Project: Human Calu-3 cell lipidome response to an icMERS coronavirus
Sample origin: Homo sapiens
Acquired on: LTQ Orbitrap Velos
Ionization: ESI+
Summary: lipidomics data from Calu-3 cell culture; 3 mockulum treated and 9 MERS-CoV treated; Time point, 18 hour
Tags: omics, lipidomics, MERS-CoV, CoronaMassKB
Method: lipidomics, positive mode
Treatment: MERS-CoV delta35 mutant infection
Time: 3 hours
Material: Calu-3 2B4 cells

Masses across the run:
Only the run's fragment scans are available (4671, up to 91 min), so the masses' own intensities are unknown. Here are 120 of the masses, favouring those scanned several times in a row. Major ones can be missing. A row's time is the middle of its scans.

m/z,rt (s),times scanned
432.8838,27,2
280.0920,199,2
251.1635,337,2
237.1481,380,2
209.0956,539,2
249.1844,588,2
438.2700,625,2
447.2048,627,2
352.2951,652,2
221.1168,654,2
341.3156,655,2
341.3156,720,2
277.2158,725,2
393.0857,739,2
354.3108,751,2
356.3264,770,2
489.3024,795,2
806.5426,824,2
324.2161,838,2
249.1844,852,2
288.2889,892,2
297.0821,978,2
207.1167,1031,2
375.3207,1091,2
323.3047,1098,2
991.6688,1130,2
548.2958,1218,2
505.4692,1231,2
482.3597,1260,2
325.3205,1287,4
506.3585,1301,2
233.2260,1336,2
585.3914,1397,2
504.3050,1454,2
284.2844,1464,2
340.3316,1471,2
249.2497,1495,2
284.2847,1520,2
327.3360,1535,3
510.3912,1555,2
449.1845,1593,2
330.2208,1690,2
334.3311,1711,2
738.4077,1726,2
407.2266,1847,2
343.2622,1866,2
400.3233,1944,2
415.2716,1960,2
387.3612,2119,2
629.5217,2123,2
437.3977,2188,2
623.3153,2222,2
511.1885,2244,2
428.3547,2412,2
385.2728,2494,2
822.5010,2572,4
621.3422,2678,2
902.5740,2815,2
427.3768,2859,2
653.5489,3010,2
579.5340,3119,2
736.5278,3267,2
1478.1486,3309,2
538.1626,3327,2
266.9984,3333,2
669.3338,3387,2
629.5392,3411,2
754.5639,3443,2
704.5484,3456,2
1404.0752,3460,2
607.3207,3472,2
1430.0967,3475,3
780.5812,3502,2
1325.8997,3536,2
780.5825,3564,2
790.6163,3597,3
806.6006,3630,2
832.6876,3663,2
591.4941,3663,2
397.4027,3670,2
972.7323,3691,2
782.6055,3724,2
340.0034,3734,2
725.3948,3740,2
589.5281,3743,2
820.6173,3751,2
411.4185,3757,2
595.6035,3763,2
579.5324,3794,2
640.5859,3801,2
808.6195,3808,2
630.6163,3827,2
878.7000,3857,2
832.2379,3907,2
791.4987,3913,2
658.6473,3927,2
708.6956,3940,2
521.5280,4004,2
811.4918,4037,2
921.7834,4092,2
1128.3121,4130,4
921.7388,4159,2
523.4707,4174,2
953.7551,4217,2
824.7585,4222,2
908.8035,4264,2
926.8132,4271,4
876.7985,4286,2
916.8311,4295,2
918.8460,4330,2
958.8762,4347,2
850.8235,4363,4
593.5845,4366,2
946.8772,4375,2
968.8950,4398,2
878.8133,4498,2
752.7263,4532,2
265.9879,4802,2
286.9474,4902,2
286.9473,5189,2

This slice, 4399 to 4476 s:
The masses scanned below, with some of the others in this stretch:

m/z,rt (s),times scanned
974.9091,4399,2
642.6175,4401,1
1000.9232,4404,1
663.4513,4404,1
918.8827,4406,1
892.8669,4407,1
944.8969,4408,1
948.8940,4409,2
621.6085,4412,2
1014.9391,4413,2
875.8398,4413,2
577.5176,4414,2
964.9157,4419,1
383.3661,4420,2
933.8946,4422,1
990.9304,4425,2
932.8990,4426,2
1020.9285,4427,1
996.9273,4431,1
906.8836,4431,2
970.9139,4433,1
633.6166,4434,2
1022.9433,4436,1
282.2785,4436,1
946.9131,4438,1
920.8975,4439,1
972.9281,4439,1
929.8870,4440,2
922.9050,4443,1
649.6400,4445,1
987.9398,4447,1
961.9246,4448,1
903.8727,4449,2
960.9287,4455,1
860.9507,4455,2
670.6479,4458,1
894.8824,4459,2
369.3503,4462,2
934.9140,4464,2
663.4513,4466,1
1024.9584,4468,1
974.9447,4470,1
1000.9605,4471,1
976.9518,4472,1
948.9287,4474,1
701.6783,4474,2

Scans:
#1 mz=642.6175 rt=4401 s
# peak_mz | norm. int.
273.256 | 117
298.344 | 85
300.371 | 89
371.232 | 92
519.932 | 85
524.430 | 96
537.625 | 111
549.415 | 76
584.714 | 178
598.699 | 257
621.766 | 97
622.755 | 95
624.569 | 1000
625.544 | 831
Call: Best ion formula, uncertain: C43H80NO2+.

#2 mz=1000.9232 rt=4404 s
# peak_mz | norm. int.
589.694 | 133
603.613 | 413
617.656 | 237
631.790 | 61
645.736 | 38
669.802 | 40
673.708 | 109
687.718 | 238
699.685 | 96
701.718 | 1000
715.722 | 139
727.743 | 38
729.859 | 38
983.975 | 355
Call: Best ion formula, uncertain: C64H122NO6+.

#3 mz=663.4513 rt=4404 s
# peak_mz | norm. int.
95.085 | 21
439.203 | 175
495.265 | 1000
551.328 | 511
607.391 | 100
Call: [M+H]+ of Tris(2,4-di-tert-butylphenyl)phosphate (C42H63O4P); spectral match. CC(C)(C)c1ccc(OP(=O)(Oc2ccc(C(C)(C)C)cc2C(C)(C)C)Oc2ccc(C(C)(C)C)cc2C(C)(C)C)c(C(C)(C)C)c1 Isomers are not excluded.
Peak formulas, by exact mass:
  607.391 C38H56O4P+
  551.328 C34H48O4P+
  495.265 C30H40O4P+
  439.203 C26H32O4P+

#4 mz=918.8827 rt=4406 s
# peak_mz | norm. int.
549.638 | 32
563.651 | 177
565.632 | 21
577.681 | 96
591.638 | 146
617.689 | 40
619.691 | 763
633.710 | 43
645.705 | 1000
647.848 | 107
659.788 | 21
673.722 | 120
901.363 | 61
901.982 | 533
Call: Best ion formula, uncertain: C59H116NO5+. A better scan would help confirm this.

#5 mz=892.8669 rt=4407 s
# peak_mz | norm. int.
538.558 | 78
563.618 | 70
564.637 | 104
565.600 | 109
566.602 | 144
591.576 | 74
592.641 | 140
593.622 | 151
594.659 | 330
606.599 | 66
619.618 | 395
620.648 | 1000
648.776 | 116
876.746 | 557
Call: Best ion formula, uncertain: C57H114NO5+.

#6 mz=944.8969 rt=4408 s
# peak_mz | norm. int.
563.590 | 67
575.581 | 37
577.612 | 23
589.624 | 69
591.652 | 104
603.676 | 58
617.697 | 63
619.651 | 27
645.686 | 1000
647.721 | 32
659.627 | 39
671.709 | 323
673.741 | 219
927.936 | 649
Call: Best ion formula, uncertain: C61H118NO5+. A better scan would help confirm this.

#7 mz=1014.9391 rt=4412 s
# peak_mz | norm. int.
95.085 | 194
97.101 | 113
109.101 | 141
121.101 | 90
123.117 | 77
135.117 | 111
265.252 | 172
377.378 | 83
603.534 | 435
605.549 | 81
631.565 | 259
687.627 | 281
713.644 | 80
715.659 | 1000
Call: Level 3: TG 62:3 | C65H120O6 | [M+NH4]+.
Peak formulas, by exact mass:
  715.659 C47H87O4+
  713.644 C47H85O4+
  687.627 C45H83O4+
  631.565 C41H75O4+
  605.549 C39H73O4+
  603.534 C39H71O4+
  377.378 C26H49O+
  265.252 C18H33O+
  135.117 C10H15+
  123.117 C9H15+
  121.101 C9H13+
  109.101 C8H13+
  97.101 C7H13+
  95.085 C7H11+

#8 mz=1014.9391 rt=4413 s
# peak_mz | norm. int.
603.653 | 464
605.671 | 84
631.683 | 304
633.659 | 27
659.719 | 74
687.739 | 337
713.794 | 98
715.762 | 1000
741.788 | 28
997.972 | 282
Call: Ion formula C65H124NO6+; adduct and structure open. A better scan would help confirm this.

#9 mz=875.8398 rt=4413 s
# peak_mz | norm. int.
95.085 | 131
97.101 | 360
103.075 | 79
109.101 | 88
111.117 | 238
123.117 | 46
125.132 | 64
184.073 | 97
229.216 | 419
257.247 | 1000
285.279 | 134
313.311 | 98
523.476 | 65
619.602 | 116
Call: Likely formula C57H110O5 ([M+H]+, ion C57H111O5+). Confidence 0.94. Likely class: Glycerolipids.
Peak formulas, by exact mass:
  619.602 C41H79O3+
  313.311 C20H41O2+
  285.279 C18H37O2+
  257.247 C16H33O2+
  229.216 C14H29O2+
  125.132 C9H17+
  123.117 C9H15+
  111.117 C8H15+
  109.101 C8H13+
  103.075 C5H11O2+
  97.101 C7H13+
  95.085 C7H11+

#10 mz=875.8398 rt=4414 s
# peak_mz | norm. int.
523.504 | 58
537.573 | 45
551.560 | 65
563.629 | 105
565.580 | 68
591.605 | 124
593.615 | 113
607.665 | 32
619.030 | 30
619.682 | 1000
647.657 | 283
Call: Best ion formula, uncertain: C57H111O5+. This ion alone may not settle the call. Some main peaks are unassigned, so the spectrum may be mixed.

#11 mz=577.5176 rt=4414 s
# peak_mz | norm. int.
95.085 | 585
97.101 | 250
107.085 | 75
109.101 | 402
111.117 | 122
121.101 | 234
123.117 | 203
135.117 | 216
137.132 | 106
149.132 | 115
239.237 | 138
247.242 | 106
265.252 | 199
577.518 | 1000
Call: Ion formula C37H69O4+; adduct and structure open. Confidence 1.00. Likely class: Glycerolipids.
Peak formulas, by exact mass:
  577.518 C37H69O4+ precursor
  265.252 C18H33O+
  247.242 C18H31+
  239.237 C16H31O+
  149.132 C11H17+
  137.132 C10H17+
  135.117 C10H15+
  123.117 C9H15+
  121.101 C9H13+
  111.117 C8H15+
  109.101 C8H13+
  107.085 C8H11+
  97.101 C7H13+
  95.085 C7H11+

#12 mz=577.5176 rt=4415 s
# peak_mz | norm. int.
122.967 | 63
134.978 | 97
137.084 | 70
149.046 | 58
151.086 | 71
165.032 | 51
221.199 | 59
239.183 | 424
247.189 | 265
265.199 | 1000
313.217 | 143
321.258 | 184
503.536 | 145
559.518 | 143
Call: Best ion formula, uncertain: C37H69O4+. A better scan would help confirm this. Some main peaks are unassigned, so the spectrum may be mixed.

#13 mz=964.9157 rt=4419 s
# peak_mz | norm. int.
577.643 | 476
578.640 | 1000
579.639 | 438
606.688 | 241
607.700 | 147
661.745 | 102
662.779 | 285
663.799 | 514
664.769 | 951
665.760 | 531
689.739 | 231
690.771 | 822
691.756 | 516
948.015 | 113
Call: Best ion formula, uncertain: C61H120NO6+. The selected precursor is its M+2 isotope peak.

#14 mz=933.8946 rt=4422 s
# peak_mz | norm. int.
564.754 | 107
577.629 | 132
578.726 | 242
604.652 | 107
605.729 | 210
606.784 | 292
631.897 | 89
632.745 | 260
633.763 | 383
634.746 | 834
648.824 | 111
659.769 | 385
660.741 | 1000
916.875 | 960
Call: Best ion formula, uncertain: C59H117N2O5+. A better scan would help confirm this.

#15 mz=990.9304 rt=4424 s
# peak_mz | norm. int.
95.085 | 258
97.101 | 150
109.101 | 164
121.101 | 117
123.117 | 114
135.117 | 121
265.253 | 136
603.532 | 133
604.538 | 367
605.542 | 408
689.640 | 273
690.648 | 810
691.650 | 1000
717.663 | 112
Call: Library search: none. No formula scored well. By mass alone: 135.117 C10H15+, 123.117 C9H15+, 121.101 C9H13+, 109.101 C8H13+, 97.101 C7H13+, 95.085 C7H11+.

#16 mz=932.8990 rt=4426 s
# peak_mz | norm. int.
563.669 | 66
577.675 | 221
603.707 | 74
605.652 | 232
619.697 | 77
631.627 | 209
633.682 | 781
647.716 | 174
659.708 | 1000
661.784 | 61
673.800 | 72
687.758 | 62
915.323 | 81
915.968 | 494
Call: Best ion formula, uncertain: C60H118NO5+.

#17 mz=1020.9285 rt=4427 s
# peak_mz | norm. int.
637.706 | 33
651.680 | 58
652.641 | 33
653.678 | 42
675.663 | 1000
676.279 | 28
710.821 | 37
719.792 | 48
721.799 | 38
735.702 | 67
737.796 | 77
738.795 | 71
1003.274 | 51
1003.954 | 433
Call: Best ion formula, uncertain: C67H122NO5+.
Peak formulas, by exact mass:
  735.702 C51H91O2+
  675.663 C45H87O3+
  653.678 C43H89O3+
  651.680 C47H87+

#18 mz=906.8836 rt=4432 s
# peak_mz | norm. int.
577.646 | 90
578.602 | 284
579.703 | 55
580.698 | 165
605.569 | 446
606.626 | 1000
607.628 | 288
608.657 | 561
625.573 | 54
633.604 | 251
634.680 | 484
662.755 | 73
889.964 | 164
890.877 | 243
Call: Best ion formula, uncertain: C58H116NO5+. A better scan would help confirm this.

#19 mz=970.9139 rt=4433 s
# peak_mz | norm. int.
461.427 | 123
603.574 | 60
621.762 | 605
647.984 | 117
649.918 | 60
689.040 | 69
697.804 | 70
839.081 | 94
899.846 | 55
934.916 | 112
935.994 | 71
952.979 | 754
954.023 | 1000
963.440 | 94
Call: Best ion formula, uncertain: C63H120NO5+. A better scan would help confirm this.

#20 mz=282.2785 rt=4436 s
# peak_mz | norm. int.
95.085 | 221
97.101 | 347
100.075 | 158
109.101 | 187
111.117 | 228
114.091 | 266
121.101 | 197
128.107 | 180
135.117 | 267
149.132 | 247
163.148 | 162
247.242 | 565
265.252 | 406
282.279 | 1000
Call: Lipid FA 18:1 amide (C18H35NO, [M+H]+), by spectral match.
Peak formulas, by exact mass:
  282.279 C18H36NO+ precursor
  265.252 C18H33O+
  247.242 C18H31+
  149.132 C11H17+
  135.117 C10H15+
  128.107 C7H14NO+
  121.101 C9H13+
  114.091 C6H12NO+
  111.117 C8H15+
  109.101 C8H13+
  100.075 C5H10NO+
  97.101 C7H13+
  95.085 C7H11+

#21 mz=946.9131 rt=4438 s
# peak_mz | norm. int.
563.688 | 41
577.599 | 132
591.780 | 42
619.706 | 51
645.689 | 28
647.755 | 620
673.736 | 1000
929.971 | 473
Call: Best ion formula, uncertain: C61H120NO5+. A better scan would help confirm this.

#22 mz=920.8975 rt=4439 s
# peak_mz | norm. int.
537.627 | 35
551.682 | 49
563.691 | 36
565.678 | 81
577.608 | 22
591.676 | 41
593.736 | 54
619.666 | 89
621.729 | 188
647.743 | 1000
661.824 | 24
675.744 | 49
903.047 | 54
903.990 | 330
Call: Best ion formula, uncertain: C59H118NO5+.
Peak formulas, by exact mass:
  647.743 C46H95+

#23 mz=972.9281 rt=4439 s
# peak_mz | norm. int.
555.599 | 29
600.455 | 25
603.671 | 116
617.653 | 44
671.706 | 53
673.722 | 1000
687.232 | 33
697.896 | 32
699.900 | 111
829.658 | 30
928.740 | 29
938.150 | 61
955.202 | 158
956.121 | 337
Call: Best ion formula, uncertain: C63H122NO5+. Confidence 0.55.
Peak formulas, by exact mass:
  673.722 C47H93O+
  671.706 C47H91O+

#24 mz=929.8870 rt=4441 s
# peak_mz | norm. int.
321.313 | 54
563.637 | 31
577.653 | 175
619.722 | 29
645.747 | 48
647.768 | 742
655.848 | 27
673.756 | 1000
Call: Best ion formula, uncertain: C61H117O5+.
Peak formulas, by exact mass:
  673.756 C48H97+

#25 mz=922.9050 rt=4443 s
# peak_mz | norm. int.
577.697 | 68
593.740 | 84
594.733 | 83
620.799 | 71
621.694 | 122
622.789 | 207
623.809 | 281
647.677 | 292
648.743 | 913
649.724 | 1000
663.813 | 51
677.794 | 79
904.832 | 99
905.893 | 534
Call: Best ion formula, uncertain: C59H118NO5+. The selected precursor is its M+2 isotope peak.

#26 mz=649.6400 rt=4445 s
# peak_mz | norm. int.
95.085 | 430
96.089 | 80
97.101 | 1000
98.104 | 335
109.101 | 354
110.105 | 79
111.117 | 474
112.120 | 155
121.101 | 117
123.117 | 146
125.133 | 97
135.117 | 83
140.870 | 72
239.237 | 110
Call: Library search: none. Formula candidates: C45H81N2+, score 0.11. By mass alone: 135.117 C10H15+, 125.133 C9H17+, 123.117 C9H15+, 121.101 C9H13+, 111.117 C8H15+, 109.101 C8H13+, 97.101 C7H13+, 95.085 C7H11+.

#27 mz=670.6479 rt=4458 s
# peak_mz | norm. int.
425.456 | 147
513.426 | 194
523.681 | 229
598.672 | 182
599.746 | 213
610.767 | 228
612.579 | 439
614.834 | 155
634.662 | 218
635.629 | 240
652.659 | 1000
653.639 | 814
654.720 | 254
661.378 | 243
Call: Best ion formula, uncertain: C45H84NO2+.

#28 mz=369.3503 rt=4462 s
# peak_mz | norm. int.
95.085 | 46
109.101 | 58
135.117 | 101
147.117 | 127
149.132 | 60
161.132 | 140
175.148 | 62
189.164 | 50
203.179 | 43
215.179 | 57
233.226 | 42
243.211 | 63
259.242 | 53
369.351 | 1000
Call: Ion formula C27H45+; adduct and structure open. Confidence 1.00. Likely class: Steroids and steroid derivatives.
Peak formulas, by exact mass:
  369.351 C27H45+ precursor
  259.242 C19H31+
  243.211 C18H27+
  233.226 C17H29+
  215.179 C16H23+
  203.179 C15H23+
  189.164 C14H21+
  175.148 C13H19+
  161.132 C12H17+
  149.132 C11H17+
  147.117 C11H15+
  135.117 C10H15+
  109.101 C8H13+
  95.085 C7H11+

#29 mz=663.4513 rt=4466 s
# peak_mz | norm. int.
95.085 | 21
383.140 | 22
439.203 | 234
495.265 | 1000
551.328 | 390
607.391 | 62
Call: [M+H]+, C42H63O4P, CC(C)(C)c1ccc(OP(=O)(Oc2ccc(C(C)(C)C)cc2C(C)(C)C)Oc2ccc(C(C)(C)C)cc2C(C)(C)C)c(C(C)(C)C)c1, Tris(2,4-di-tert-butylphenyl)phosphate [level 2].
Peak formulas, by exact mass:
  607.391 C38H56O4P+
  551.328 C34H48O4P+
  495.265 C30H40O4P+
  439.203 C26H32O4P+
  383.140 C22H24O4P+

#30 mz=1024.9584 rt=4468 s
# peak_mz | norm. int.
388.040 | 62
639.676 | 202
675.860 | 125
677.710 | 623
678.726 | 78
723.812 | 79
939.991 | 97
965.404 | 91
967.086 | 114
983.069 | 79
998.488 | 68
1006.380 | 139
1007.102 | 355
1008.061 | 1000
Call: Best ion formula, uncertain: C67H126NO5+. A better scan would help confirm this.

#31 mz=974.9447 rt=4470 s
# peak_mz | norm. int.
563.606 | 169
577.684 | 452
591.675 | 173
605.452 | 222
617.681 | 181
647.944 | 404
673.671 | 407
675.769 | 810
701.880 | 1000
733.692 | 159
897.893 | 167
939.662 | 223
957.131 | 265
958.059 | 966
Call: Best ion formula, uncertain: C63H124NO5+. A better scan would help confirm this.

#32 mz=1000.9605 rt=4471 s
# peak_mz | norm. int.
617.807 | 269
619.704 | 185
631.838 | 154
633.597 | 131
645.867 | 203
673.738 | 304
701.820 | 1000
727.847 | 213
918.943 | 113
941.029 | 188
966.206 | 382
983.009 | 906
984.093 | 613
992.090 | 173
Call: Best ion formula, uncertain: C65H126NO5+. A better scan would help confirm this.

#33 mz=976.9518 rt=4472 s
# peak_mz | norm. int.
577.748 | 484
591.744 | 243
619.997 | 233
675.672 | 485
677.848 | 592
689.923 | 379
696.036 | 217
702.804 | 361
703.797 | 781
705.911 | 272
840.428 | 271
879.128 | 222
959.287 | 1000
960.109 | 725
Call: Best ion formula, uncertain: C63H124NO5+. The selected precursor is its M+2 isotope peak.

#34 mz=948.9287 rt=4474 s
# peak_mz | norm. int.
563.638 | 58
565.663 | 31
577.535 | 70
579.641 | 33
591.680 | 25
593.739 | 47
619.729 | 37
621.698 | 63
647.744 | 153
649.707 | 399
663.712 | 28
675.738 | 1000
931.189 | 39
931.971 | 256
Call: Best ion formula, uncertain: C61H122NO5+. Confidence 0.60.
Peak formulas, by exact mass:
  675.738 C47H95O+
  647.744 C46H95+

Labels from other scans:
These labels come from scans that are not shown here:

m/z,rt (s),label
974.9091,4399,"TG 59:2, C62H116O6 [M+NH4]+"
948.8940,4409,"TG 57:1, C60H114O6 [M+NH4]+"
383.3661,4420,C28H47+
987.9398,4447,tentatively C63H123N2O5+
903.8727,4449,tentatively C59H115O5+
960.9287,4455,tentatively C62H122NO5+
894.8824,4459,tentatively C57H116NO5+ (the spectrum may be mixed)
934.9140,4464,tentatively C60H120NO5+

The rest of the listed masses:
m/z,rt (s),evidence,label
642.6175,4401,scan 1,tentatively C43H80NO2+
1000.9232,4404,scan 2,tentatively C64H122NO6+
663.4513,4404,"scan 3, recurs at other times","putatively Tris(2,4-di-tert-butylphenyl)phosphate, C42H63O4P [M+H]+, usually a lab contaminant (perhaps background, or a peak's tail)"
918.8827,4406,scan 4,tentatively C59H116NO5+
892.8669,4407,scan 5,tentatively C57H114NO5+
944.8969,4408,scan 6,tentatively C61H118NO5+
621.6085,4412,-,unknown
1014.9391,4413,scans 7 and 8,"TG 62:3, C65H120O6 [M+NH4]+"
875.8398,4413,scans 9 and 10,probably C57H110O5 [M+H]+
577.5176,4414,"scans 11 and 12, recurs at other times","C37H69O4+ (perhaps background, or a peak's tail)"
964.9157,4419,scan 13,perhaps an isotope peak of C61H120NO6+
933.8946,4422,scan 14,tentatively C59H117N2O5+
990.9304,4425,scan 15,unknown
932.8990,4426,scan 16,tentatively C60H118NO5+
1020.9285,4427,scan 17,tentatively C67H122NO5+
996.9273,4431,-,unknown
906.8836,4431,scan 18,tentatively C58H116NO5+
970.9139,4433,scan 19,tentatively C63H120NO5+
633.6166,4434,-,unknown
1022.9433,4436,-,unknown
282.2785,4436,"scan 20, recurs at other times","putatively FA 18:1 amide, C18H35NO [M+H]+, usually a lab contaminant (perhaps background, or a peak's tail)"
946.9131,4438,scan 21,tentatively C61H120NO5+
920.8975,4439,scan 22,tentatively C59H118NO5+
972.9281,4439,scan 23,tentatively C63H122NO5+
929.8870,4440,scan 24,tentatively C61H117O5+
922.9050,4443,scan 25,perhaps an isotope peak of C59H118NO5+
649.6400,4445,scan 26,unknown
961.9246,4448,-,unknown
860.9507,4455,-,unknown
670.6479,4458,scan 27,tentatively C45H84NO2+
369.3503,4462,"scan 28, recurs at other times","C27H45+ (perhaps background, or a peak's tail)"
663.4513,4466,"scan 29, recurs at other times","putatively Tris(2,4-di-tert-butylphenyl)phosphate, C42H63O4P [M+H]+, usually a lab contaminant (perhaps background, or a peak's tail)"
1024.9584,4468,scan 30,tentatively C67H126NO5+
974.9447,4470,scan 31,tentatively C63H124NO5+
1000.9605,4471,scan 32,tentatively C65H126NO5+
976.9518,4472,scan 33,perhaps an isotope peak of C63H124NO5+
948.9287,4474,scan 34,tentatively C61H122NO5+
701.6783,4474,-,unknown